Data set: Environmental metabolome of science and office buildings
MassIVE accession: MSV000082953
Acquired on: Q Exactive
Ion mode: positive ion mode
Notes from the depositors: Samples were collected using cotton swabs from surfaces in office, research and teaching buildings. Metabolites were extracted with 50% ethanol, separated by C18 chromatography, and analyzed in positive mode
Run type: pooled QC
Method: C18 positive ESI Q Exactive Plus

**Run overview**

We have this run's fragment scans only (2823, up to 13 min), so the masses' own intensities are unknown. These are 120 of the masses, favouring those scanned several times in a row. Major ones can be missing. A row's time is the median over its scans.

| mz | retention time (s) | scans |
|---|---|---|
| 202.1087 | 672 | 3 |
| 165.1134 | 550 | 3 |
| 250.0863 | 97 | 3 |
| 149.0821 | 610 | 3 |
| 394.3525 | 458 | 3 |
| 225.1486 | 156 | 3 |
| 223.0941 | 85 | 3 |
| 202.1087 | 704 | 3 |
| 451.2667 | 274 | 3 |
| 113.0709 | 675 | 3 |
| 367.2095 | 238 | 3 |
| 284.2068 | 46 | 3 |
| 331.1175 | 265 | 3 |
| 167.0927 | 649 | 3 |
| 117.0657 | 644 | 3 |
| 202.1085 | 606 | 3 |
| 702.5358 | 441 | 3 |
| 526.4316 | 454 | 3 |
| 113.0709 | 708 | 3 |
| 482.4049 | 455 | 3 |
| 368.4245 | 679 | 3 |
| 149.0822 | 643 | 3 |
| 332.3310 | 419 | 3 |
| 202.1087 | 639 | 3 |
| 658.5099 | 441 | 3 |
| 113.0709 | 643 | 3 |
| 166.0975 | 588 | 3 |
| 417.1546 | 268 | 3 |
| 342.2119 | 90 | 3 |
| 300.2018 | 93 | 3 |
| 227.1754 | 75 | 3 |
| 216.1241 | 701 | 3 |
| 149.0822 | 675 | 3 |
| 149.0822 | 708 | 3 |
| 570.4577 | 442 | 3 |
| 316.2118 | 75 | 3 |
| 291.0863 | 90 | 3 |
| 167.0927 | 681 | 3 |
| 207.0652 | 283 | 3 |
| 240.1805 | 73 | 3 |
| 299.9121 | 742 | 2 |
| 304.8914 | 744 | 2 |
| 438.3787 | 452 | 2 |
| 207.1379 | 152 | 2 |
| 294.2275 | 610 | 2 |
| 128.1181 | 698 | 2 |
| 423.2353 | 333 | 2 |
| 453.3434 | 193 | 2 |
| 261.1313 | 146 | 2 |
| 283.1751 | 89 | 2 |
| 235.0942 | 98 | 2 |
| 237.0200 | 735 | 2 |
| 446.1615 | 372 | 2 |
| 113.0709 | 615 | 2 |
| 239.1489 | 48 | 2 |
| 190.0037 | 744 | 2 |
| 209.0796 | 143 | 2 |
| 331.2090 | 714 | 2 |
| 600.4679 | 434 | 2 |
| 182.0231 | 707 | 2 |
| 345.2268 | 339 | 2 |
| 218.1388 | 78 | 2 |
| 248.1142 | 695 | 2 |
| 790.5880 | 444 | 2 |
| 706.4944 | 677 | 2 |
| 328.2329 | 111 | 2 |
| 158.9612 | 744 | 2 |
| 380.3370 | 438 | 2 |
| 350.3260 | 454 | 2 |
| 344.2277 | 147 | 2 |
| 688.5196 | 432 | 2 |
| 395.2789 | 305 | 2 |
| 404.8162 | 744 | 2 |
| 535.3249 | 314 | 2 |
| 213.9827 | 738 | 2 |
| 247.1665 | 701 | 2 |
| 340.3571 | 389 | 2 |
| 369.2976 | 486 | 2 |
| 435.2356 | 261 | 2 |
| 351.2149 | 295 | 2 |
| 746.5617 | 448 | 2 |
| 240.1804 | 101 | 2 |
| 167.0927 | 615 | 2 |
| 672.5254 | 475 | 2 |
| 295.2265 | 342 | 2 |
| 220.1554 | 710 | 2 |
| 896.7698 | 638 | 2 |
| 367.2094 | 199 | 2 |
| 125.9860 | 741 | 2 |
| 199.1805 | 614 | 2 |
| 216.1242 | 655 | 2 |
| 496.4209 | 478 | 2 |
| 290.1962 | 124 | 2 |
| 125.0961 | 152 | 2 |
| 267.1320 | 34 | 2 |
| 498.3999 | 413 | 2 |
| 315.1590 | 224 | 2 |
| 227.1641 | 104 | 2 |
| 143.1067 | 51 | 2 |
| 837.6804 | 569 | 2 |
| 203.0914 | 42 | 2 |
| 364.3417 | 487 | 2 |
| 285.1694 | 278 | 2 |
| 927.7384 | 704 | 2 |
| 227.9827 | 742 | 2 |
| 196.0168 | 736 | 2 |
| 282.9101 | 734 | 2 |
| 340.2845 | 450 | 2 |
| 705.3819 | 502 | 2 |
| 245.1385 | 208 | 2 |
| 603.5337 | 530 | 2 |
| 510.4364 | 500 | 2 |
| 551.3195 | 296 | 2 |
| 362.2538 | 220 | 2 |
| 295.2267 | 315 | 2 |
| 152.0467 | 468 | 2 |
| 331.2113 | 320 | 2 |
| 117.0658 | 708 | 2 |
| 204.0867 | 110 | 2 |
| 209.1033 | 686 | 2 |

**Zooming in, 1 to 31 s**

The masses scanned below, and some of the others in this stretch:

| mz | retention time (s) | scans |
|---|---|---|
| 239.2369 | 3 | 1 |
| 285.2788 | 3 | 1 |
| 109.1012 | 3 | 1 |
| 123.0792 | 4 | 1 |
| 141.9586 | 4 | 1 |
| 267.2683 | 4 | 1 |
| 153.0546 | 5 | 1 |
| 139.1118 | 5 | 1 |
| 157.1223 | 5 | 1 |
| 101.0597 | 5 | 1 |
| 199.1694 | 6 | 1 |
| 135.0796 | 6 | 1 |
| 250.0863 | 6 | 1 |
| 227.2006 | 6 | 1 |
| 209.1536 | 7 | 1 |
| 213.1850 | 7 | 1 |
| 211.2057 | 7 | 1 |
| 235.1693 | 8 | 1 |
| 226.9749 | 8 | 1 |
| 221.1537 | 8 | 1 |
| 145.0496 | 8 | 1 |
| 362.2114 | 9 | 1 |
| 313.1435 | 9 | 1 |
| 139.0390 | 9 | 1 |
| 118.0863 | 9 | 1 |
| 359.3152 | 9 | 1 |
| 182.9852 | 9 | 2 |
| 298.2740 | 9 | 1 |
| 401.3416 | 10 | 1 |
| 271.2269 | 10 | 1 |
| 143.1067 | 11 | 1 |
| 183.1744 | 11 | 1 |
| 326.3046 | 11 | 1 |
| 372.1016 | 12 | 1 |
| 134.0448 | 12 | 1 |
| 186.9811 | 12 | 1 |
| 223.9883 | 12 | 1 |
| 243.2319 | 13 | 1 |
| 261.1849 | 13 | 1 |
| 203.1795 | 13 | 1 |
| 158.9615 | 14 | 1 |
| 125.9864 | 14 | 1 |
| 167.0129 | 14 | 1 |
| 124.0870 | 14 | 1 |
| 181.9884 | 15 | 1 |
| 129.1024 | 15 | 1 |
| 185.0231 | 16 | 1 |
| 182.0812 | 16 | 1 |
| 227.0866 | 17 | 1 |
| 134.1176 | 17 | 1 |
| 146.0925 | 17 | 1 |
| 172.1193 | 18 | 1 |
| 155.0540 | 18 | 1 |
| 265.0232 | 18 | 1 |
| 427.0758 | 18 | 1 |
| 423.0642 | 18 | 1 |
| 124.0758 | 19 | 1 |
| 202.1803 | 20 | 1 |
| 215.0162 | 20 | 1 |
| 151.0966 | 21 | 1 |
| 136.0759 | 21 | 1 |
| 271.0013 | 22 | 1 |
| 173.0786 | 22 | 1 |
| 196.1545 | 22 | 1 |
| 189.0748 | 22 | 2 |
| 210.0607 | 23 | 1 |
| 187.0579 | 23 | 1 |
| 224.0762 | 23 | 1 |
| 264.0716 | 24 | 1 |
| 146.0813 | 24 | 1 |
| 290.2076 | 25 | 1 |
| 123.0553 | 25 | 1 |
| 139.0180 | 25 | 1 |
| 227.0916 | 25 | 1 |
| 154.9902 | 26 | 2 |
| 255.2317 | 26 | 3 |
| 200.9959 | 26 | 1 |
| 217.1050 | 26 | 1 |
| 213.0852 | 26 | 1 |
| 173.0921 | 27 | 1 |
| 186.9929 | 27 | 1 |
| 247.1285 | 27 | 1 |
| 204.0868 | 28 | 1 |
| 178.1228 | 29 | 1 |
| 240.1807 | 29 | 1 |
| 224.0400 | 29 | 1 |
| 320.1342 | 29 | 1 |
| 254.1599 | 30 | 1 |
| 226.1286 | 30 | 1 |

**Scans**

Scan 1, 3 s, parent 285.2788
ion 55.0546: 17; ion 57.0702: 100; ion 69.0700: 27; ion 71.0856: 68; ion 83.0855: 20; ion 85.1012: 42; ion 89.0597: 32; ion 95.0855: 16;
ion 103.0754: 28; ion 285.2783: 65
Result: A weak lead: FA 16:0 ethyl ester, C18H36O2, [M+H]+. Estimated probability 0.53.
Annotated peaks: m/z 285.2783 C18H37O2+ (precursor) | m/z 103.0754 C5H11O2+ | m/z 95.0855 C7H11+ | m/z 85.1012 C6H13+ | m/z 83.0855 C6H11+ | m/z 71.0856 C5H11+ | m/z 69.0700 C5H9+ | m/z 57.0702 C4H9+ | m/z 55.0546 C4H7+

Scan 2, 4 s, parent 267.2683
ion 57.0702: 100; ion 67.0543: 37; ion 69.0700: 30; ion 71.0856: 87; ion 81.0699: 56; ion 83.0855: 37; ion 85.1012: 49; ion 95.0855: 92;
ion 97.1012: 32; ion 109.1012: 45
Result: Comes out with scan 1, and together they fit one molecule, C18H36O2, as [M+H]+ there and [M+H-H2O]+ here. So this ion is probably C18H35O+.
Annotated peaks: m/z 109.1012 C8H13+ | m/z 97.1012 C7H13+ | m/z 95.0855 C7H11+ | m/z 85.1012 C6H13+ | m/z 83.0855 C6H11+ | m/z 81.0699 C6H9+ | m/z 71.0856 C5H11+ | m/z 69.0700 C5H9+ | m/z 67.0543 C5H7+ | m/z 57.0702 C4H9+

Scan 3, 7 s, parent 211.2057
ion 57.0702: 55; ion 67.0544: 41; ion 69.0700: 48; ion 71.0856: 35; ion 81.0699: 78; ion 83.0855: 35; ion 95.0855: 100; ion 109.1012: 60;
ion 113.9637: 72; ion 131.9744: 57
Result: The ion is C14H27O+. Estimated probability 0.95.
Chance of each structure for C14H26O [M+H]+: cyclotetradecanone, O=C1CCCCCCCCCCCCC1, p=15% | 7E-Tetradecen-2-one, CCCCCCC=CCCCCC(C)=O, p=10% | something else, p=75%
Annotated peaks: m/z 109.1012 C8H13+ | m/z 95.0855 C7H11+ | m/z 83.0855 C6H11+ | m/z 81.0699 C6H9+ | m/z 71.0856 C5H11+ | m/z 69.0700 C5H9+ | m/z 67.0544 C5H7+ | m/z 57.0702 C4H9+

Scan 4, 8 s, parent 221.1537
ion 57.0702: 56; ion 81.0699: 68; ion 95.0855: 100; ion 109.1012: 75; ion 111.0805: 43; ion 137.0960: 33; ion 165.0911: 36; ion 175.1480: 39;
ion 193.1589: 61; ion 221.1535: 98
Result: Tentatively 2,6-Di-tert-butyl-1,4-benzoquinone, CC(C)(C)C1=CC(=O)C=C(C(C)(C)C)C1=O (C14H20O2, [M+H]+). Estimated probability 0.61.
Chance of each structure for C14H20O2 [M+H]+: 2,6-Di-tert-butyl-1,4-benzoquinone, CC(C)(C)C1=CC(=O)C=C(C(C)(C)C)C1=O, p=61% | 3,5-Di-tert-butyl-o-benzoquinone, CC(C)(C)C1=CC(=O)C(=O)C(C(C)(C)C)=C1, p=7% | CC(C)(C)C1=CC(=O)C(C(C)(C)C)=CC1=O, p=7% | O=C1C2(CCCCC2)C(=O)C12CCCCC2, p=3% | something else, p=22%
Annotated peaks: m/z 221.1535 C14H21O2+ (precursor) | m/z 193.1589 C13H21O+ | m/z 175.1480 C13H19+ | m/z 165.0911 C10H13O2+ | m/z 137.0960 C9H13O+ | m/z 111.0805 C7H11O+ | m/z 109.1012 C8H13+ | m/z 95.0855 C7H11+ | m/z 81.0699 C6H9+ | m/z 57.0702 C4H9+

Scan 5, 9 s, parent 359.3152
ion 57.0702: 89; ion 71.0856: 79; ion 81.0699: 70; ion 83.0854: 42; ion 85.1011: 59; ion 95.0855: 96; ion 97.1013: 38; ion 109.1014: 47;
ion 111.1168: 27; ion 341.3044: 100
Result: Ion C21H43O4+, likely [M+H]+ of C21H42O4; structure open. Estimated probability 0.99. Likely class: Glycerolipids.
Annotated peaks: m/z 341.3044 C21H41O3+ | m/z 111.1168 C8H15+ | m/z 109.1014 C8H13+ | m/z 97.1013 C7H13+ | m/z 95.0855 C7H11+ | m/z 85.1011 C6H13+ | m/z 83.0854 C6H11+ | m/z 81.0699 C6H9+ | m/z 71.0856 C5H11+ | m/z 57.0702 C4H9+

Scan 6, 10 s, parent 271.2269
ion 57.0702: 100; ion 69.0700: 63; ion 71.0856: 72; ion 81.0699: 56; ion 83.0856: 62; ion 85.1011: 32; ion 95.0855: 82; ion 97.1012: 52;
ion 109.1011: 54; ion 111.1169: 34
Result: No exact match. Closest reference: FA 14:1 ([M+H]+ 227.2006), shifted by +44.0262 (+C2H4O). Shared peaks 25, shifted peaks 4. Formula C16H30O3, [M+H]+. The scaffold is a hypothesis.
Annotated peaks: m/z 111.1169 C8H15+ | m/z 109.1011 C8H13+ | m/z 97.1012 C7H13+ | m/z 95.0855 C7H11+ | m/z 85.1011 C6H13+ | m/z 83.0856 C6H11+ | m/z 81.0699 C6H9+ | m/z 71.0856 C5H11+ | m/z 69.0700 C5H9+ | m/z 57.0702 C4H9+

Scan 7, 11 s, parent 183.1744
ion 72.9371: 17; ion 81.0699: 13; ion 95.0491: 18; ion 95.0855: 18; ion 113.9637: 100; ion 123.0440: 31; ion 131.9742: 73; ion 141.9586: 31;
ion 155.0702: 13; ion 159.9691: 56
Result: Ion C12H23O+, likely [M+H]+ of C12H22O; structure open. Much of the strong signal is not assigned to this ion.

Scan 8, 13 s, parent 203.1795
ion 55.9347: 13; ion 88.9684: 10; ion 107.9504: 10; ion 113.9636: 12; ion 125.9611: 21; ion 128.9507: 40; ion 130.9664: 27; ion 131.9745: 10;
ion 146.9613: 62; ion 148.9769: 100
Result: Tentative composition C15H23+. May be an in-source fragment. Much of the strong signal is not assigned to this ion.

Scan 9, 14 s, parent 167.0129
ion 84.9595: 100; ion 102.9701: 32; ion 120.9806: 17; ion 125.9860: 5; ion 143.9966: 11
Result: Likely inorganic or metal-containing ion. Estimated probability 0.80.

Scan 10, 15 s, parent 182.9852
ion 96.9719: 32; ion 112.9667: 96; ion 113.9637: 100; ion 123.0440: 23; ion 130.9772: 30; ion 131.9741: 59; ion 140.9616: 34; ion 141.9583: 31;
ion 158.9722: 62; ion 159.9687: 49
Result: Likely inorganic or metal-containing ion. Estimated probability 0.80.

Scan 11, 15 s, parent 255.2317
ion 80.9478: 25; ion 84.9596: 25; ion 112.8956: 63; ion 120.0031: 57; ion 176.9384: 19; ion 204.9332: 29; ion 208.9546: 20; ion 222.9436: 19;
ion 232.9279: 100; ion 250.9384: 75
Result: The ion is C16H31O2+. This scan alone may not settle the call. Much of the strong signal is not assigned to this ion.

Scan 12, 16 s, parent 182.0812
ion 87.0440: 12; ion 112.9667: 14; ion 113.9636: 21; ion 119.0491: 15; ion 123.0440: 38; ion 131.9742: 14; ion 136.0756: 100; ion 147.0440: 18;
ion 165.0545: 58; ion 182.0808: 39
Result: Likely Tyrosine, NC(Cc1ccc(O)cc1)C(=O)O (C9H11NO3, [M+H]+). Estimated probability 0.76.
Chance of each structure for C9H11NO3 [M+H]+: Tyrosine, NC(Cc1ccc(O)cc1)C(=O)O, p=76% | something else, p=24%
Annotated peaks: m/z 182.0808 C9H12NO3+ (precursor) | m/z 165.0545 C9H9O3+ | m/z 147.0440 C9H7O2+ | m/z 136.0756 C8H10NO+ tyrosine immonium | m/z 123.0440 C7H7O2+ | m/z 119.0491 C8H7O+ | m/z 87.0440 C4H7O2+

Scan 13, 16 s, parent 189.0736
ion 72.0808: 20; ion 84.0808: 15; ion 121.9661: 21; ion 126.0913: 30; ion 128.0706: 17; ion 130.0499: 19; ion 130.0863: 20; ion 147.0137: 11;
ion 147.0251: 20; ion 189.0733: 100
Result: Fragments with one fitting formula: 130.0499 C5H8NO3+, 84.0808 C5H10N+. Often a marker: 84.0808 (lysine or pipecolate immonium); isomers are possible.

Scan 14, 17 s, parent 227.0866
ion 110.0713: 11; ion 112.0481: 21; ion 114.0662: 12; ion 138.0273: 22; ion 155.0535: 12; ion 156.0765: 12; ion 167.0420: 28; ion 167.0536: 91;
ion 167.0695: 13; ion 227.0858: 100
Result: Likely siloxane background ion. This scan alone may not settle the call. Estimated probability 0.93.

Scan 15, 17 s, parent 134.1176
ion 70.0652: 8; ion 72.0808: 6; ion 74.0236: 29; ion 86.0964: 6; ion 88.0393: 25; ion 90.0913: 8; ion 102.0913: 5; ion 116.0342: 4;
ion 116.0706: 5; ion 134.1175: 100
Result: Tentative composition C6H16NO2+.

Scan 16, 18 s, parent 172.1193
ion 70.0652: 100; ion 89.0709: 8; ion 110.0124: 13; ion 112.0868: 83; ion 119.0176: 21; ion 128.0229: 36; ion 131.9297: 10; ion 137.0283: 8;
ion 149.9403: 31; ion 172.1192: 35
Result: Ion C6H14N5O+, likely [M+H]+ of C6H13N5O; structure open. This scan alone may not settle the call. Estimated probability 0.72.
Annotated peaks: m/z 172.1192 C6H14N5O+ (precursor) | m/z 112.0868 C5H10N3+ | m/z 89.0709 C3H9N2O+ | m/z 70.0652 C4H8N+

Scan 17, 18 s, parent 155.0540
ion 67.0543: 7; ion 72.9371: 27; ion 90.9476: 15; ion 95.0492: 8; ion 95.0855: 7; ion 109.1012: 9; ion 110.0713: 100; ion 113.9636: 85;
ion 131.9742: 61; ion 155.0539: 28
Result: Tentative composition C3H8N4NaO2+. This scan alone may not settle the call. Much of the strong signal is not assigned to this ion.

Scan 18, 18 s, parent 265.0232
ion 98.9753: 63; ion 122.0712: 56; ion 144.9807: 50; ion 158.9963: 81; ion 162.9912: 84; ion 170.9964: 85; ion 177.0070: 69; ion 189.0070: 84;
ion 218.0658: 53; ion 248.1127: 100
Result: Likely calcium adduct ion: CaC7H13O8+. This scan alone may not settle the call. Estimated probability 0.95.

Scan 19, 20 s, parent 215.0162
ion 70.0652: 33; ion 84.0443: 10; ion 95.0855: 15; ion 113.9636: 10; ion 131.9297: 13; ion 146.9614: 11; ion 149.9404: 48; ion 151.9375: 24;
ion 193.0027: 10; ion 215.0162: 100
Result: Unassigned.

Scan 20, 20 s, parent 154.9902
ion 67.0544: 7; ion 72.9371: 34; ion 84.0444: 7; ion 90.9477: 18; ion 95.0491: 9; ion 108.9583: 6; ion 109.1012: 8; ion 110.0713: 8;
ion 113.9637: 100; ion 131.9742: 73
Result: Likely inorganic or metal-containing ion. Estimated probability 0.80.

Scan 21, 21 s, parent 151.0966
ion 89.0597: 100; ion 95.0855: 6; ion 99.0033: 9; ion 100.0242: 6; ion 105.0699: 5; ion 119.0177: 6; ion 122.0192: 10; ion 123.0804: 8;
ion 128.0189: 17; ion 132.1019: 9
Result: Tentatively Triethylene glycol, OCCOCCOCCO (C6H14O4, [M+H]+). Estimated probability 0.69.
Chance of each structure for C6H14O4 [M+H]+: Triethylene glycol, OCCOCCOCCO, p=69% | something else, p=31%
Annotated peaks: m/z 89.0597 C4H9O2+

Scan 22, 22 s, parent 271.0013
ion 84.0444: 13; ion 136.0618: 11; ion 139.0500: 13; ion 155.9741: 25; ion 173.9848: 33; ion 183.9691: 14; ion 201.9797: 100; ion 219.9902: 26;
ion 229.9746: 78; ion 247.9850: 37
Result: No confident match or formula.

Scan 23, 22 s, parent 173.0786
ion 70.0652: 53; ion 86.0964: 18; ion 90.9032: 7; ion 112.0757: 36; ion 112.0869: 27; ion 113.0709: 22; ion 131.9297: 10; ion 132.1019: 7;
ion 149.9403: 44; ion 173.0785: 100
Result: Appears at about the same time as scan 21, and the two masses fit one molecule, C6H14O4, as [M+H]+ there and [M+Na]+ here. From this scan alone: Fragments with one fitting formula: 113.0709 C5H9N2O+, 112.0869 C5H10N3+, 70.0652 C4H8N+. Often a marker: 70.0652 (proline immonium); isomers are possible.

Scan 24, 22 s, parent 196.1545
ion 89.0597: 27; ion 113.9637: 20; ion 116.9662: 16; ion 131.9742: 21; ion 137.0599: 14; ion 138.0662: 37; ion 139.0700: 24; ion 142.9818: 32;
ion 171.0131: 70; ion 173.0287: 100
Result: The ion is C8H22NO4+. This scan alone may not settle the call.

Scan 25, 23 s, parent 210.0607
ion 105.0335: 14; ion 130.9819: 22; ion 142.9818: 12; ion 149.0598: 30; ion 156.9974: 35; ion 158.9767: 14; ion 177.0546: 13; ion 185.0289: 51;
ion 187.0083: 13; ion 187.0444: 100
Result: Ion C6H12NO7+, likely [M+NH4]+ of C6H8O7; structure open. Much of the strong signal is not assigned to this ion.

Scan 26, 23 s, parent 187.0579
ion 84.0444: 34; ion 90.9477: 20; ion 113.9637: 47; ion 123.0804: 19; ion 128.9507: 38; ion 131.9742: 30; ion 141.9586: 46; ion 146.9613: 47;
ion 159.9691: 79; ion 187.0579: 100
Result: Fragments with one fitting formula: 84.0444 C4H6NO+. Often a marker: 84.0444 (glutamate or glutamine fragment); isomers are possible.

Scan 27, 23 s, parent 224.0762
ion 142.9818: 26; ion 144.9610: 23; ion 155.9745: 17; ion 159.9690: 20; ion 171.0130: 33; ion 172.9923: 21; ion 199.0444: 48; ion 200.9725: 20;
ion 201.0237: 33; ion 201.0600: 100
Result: Tentative composition C7H14NO7+. This ion alone may not settle the call. Much of the strong signal is not assigned to this ion.

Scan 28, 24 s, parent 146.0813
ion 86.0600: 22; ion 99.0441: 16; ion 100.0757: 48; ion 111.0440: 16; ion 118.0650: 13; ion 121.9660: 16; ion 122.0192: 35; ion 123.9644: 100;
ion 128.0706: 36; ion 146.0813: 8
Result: Ion C6H12NO3+, likely [M+H]+ of C6H11NO3; structure open. Much of the strong signal is not assigned to this ion.

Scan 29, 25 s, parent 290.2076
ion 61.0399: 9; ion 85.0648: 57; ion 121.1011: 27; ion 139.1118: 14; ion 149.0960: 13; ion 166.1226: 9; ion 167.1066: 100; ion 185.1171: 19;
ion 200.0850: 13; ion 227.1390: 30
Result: Fragments with one fitting formula: 166.1226 C10H16NO+, 139.1118 C9H15O+, 121.1011 C9H13+, 85.0648 C5H9O+. Candidate ion formulas, none certain: C13H28N3O4+ 0.37.

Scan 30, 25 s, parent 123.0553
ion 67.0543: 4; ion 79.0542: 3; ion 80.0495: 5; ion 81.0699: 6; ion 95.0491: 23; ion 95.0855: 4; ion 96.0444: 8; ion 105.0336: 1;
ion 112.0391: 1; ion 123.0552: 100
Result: The ion is C6H7N2O+.

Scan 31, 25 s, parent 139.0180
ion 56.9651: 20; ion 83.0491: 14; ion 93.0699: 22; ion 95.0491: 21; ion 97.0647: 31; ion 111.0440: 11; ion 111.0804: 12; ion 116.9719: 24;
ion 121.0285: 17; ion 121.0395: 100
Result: Not annotated.

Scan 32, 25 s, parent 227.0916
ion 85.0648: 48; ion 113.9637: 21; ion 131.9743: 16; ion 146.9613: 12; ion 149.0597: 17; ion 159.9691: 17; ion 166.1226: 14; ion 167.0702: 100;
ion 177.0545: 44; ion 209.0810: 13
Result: The ion is C11H15O5+. This scan alone may not settle the call. Estimated probability 0.90.
Annotated peaks: m/z 209.0810 C11H13O4+ | m/z 177.0545 C10H9O3+ | m/z 167.0702 C9H11O3+ | m/z 149.0597 C9H9O2+ | m/z 85.0648 C5H9O+

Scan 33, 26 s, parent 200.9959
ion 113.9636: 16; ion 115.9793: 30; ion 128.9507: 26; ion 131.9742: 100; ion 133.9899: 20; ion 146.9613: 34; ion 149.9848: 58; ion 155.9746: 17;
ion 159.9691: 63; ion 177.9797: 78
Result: Likely inorganic or metal-containing ion. Estimated probability 0.80.

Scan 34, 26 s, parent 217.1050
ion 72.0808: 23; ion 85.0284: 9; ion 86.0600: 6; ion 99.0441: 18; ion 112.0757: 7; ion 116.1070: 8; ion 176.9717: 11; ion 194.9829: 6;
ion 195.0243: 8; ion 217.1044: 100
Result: Fragments with one fitting formula: 112.0757 C6H10NO+, 86.0600 C4H8NO+, 85.0284 C4H5O2+, 72.0808 C4H10N+.

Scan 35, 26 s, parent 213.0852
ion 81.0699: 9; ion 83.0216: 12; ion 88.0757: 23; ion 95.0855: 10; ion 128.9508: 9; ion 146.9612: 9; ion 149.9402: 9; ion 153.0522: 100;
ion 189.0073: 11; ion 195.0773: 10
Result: Fragments with one fitting formula: 88.0757 C4H10NO+, 81.0699 C6H9+.

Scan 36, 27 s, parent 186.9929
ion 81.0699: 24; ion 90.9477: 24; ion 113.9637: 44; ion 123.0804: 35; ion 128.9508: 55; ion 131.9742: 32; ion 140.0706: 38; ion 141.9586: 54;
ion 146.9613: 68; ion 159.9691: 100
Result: Likely inorganic or metal-containing ion. Estimated probability 0.80.

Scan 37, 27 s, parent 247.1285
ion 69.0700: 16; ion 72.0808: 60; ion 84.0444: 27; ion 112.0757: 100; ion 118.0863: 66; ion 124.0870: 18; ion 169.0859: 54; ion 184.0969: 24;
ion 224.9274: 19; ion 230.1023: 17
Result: Ion C10H19N2O5+, likely [M+H]+ of C10H18N2O5; structure open. Estimated probability 0.88. Likely class: Carboxylic acids and derivatives. This scan alone may not settle the call.
Chance of each structure for C10H18N2O5 [M+H]+: gamma-glutamylvaline, CC(C)C(NC(=O)CCC(N)C(=O)O)C(=O)O, p=17% | 2-amino-5-[[(1S)-1-carboxybutyl]amino]-5-oxopentanoic acid, CCCC(NC(=O)CCC(N)C(=O)O)C(=O)O, p=10% | H-glu-val-oh, CC(C)C(NC(=O)C(N)CCC(=O)O)C(=O)O, p=4% | something else, p=69%
Annotated peaks: m/z 230.1023 C10H16NO5+ | m/z 184.0969 C9H14NO3+ | m/z 169.0859 C9H13O3+ | m/z 118.0863 C5H12NO2+ | m/z 112.0757 C6H10NO+ | m/z 84.0444 C4H6NO+ | m/z 72.0808 C4H10N+ | m/z 69.0700 C5H9+

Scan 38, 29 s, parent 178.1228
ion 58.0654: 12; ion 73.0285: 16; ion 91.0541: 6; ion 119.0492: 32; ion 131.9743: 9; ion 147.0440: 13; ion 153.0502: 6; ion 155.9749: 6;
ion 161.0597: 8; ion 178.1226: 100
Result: The ion is C11H16NO+.

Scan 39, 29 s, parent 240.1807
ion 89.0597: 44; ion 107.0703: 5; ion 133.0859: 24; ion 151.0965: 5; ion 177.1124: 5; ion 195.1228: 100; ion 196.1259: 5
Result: Likely 3,6,9,12-Tetraoxatetradecan-1-ol, CCOCCOCCOCCOCCO (C10H22O5, [M+NH4]+). Estimated probability 0.72. Likely class: Organooxygen compounds.
Chance of each structure for C10H22O5 [M+NH4]+: 3,6,9,12-Tetraoxatetradecan-1-ol, CCOCCOCCOCCOCCO, p=72% | something else, p=28%
Annotated peaks: m/z 195.1228 C8H19O5+ | m/z 177.1124 C8H17O4+ | m/z 151.0965 C6H15O4+ (piece *OCCOCCOCCO) | m/z 107.0703 C4H11O3+ (piece *OCCOCCO) | m/z 89.0597 C4H9O2+

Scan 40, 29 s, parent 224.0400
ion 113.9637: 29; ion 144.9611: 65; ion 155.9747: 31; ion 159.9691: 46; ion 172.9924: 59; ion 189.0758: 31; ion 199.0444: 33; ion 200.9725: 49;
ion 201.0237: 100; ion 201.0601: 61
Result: Unknown.

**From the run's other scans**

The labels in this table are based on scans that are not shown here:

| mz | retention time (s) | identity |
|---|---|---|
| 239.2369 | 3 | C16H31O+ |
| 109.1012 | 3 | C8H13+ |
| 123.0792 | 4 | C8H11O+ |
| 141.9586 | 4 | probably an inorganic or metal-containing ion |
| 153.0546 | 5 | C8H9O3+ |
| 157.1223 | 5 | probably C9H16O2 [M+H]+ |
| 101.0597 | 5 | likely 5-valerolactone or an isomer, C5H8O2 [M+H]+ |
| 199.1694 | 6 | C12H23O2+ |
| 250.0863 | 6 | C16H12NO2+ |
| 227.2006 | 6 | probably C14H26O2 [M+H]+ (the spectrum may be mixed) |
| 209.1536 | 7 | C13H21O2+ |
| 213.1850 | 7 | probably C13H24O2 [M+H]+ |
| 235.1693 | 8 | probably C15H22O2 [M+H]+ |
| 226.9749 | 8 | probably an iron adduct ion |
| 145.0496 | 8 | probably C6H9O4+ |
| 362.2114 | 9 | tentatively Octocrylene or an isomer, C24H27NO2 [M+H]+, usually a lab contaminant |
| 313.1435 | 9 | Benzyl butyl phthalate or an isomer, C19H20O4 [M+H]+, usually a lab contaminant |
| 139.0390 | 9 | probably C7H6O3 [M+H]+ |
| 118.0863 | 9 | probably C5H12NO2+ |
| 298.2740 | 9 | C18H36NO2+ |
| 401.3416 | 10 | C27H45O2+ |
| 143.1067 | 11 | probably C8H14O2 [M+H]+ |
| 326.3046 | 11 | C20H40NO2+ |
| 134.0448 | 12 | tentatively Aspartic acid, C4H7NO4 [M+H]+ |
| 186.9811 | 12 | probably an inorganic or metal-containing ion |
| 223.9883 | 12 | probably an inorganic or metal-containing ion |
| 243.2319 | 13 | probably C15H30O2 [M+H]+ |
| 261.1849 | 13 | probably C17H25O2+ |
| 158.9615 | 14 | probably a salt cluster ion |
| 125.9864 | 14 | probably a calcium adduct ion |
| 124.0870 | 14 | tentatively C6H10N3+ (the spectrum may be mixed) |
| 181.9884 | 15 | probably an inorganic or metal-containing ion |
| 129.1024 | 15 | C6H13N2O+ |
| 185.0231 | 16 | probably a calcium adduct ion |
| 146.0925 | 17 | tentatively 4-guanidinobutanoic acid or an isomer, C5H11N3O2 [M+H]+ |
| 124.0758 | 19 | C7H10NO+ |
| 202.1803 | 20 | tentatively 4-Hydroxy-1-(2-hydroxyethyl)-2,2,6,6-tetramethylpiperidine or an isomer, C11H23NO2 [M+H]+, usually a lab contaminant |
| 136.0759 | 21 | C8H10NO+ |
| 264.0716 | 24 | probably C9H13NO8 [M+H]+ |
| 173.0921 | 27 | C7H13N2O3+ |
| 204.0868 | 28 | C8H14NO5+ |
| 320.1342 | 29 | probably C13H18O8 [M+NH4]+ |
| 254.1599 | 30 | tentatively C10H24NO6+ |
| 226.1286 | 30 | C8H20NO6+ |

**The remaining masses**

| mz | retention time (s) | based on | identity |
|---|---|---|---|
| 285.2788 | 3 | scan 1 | tentatively FA 16:0 ethyl ester, C18H36O2 [M+H]+ |
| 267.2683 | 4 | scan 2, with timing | probably [M+H-H2O]+ of the molecule that gives 285.2788 (tentatively FA 16:0 ethyl ester) |
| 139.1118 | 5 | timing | probably [M+H-H2O]+ of the molecule that gives 157.1223 (C9H16O2) |
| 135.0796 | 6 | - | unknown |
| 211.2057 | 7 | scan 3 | C14H27O+ |
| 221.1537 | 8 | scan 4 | tentatively 2,6-Di-tert-butyl-1,4-benzoquinone, C14H20O2 [M+H]+, usually a lab contaminant |
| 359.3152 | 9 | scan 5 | probably C21H42O4 [M+H]+ |
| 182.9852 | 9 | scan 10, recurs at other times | probably an inorganic or metal-containing ion (perhaps background, or a peak's tail) |
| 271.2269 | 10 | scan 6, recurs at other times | probably C16H30O3 [M+H]+ (perhaps background, or a peak's tail) |
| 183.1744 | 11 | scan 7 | probably C12H22O [M+H]+ (the spectrum may be mixed) |
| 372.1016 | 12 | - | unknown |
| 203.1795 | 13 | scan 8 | tentatively C15H23+ (the spectrum may be mixed) |
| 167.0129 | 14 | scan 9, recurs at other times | probably an inorganic or metal-containing ion (perhaps background, or a peak's tail) |
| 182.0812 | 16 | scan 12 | likely Tyrosine, C9H11NO3 [M+H]+ |
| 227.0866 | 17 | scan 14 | probably a siloxane background ion |
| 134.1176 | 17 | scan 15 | tentatively C6H16NO2+ |
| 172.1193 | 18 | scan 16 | probably C6H13N5O [M+H]+ |
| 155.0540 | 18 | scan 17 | tentatively C3H8N4NaO2+ (the spectrum may be mixed) |
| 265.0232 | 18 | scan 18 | probably a calcium adduct ion |
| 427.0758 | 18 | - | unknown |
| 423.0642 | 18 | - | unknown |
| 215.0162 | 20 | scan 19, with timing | probably [M+Na]+ of the molecule that gives 210.0607 (C6H8O7) |
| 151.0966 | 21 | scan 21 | tentatively Triethylene glycol, C6H14O4 [M+H]+, usually a lab contaminant |
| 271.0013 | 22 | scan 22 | unknown |
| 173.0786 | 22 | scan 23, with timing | probably [M+Na]+ of the molecule that gives 151.0966 (tentatively Triethylene glycol), usually a lab contaminant |
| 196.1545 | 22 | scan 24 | probably C8H22NO4+ |
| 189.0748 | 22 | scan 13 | unknown |
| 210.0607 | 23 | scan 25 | probably C6H8O7 [M+NH4]+ (the spectrum may be mixed) |
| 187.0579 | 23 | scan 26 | unknown |
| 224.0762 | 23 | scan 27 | tentatively C7H14NO7+ (the spectrum may be mixed) |
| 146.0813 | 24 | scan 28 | probably C6H11NO3 [M+H]+ (the spectrum may be mixed) |
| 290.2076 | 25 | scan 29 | unknown |
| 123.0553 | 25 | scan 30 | probably C6H7N2O+ |
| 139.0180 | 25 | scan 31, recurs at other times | unknown (perhaps background, or a peak's tail) |
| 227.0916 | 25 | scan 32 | probably C11H15O5+ |
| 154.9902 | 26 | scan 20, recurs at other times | probably an inorganic or metal-containing ion (perhaps background, or a peak's tail) |
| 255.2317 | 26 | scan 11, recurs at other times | probably C16H31O2+ (the spectrum may be mixed) (perhaps background, or a peak's tail) |
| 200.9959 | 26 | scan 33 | probably an inorganic or metal-containing ion |
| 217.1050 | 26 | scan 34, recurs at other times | unknown (perhaps background, or a peak's tail) |
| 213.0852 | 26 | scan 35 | unknown |
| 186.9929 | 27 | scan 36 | probably an inorganic or metal-containing ion |
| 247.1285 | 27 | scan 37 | probably C10H18N2O5 [M+H]+ |
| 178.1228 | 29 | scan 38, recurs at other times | probably C11H16NO+ (perhaps background, or a peak's tail) |
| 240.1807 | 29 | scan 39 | likely 3,6,9,12-Tetraoxatetradecan-1-ol, C10H22O5 [M+NH4]+, usually a lab contaminant |
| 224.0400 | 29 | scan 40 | unknown |

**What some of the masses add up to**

- At 3 s, 2 masses probably come from one molecule, tentatively FA 16:0 ethyl ester (C18H36O2): 285.2788 [M+H]+ and 267.2683 [M+H-H2O]+.
- At 5 s, 2 masses probably come from one molecule, C9H16O2: 157.1223 [M+H]+ and 139.1118 [M+H-H2O]+.
- At 21 s, 2 masses probably come from one molecule, tentatively Triethylene glycol (C6H14O4), usually a lab contaminant: 151.0966 [M+H]+ and 173.0786 [M+Na]+.
- At 23 s, 2 masses probably come from one molecule, C6H8O7: 210.0607 [M+NH4]+ and 215.0162 [M+Na]+.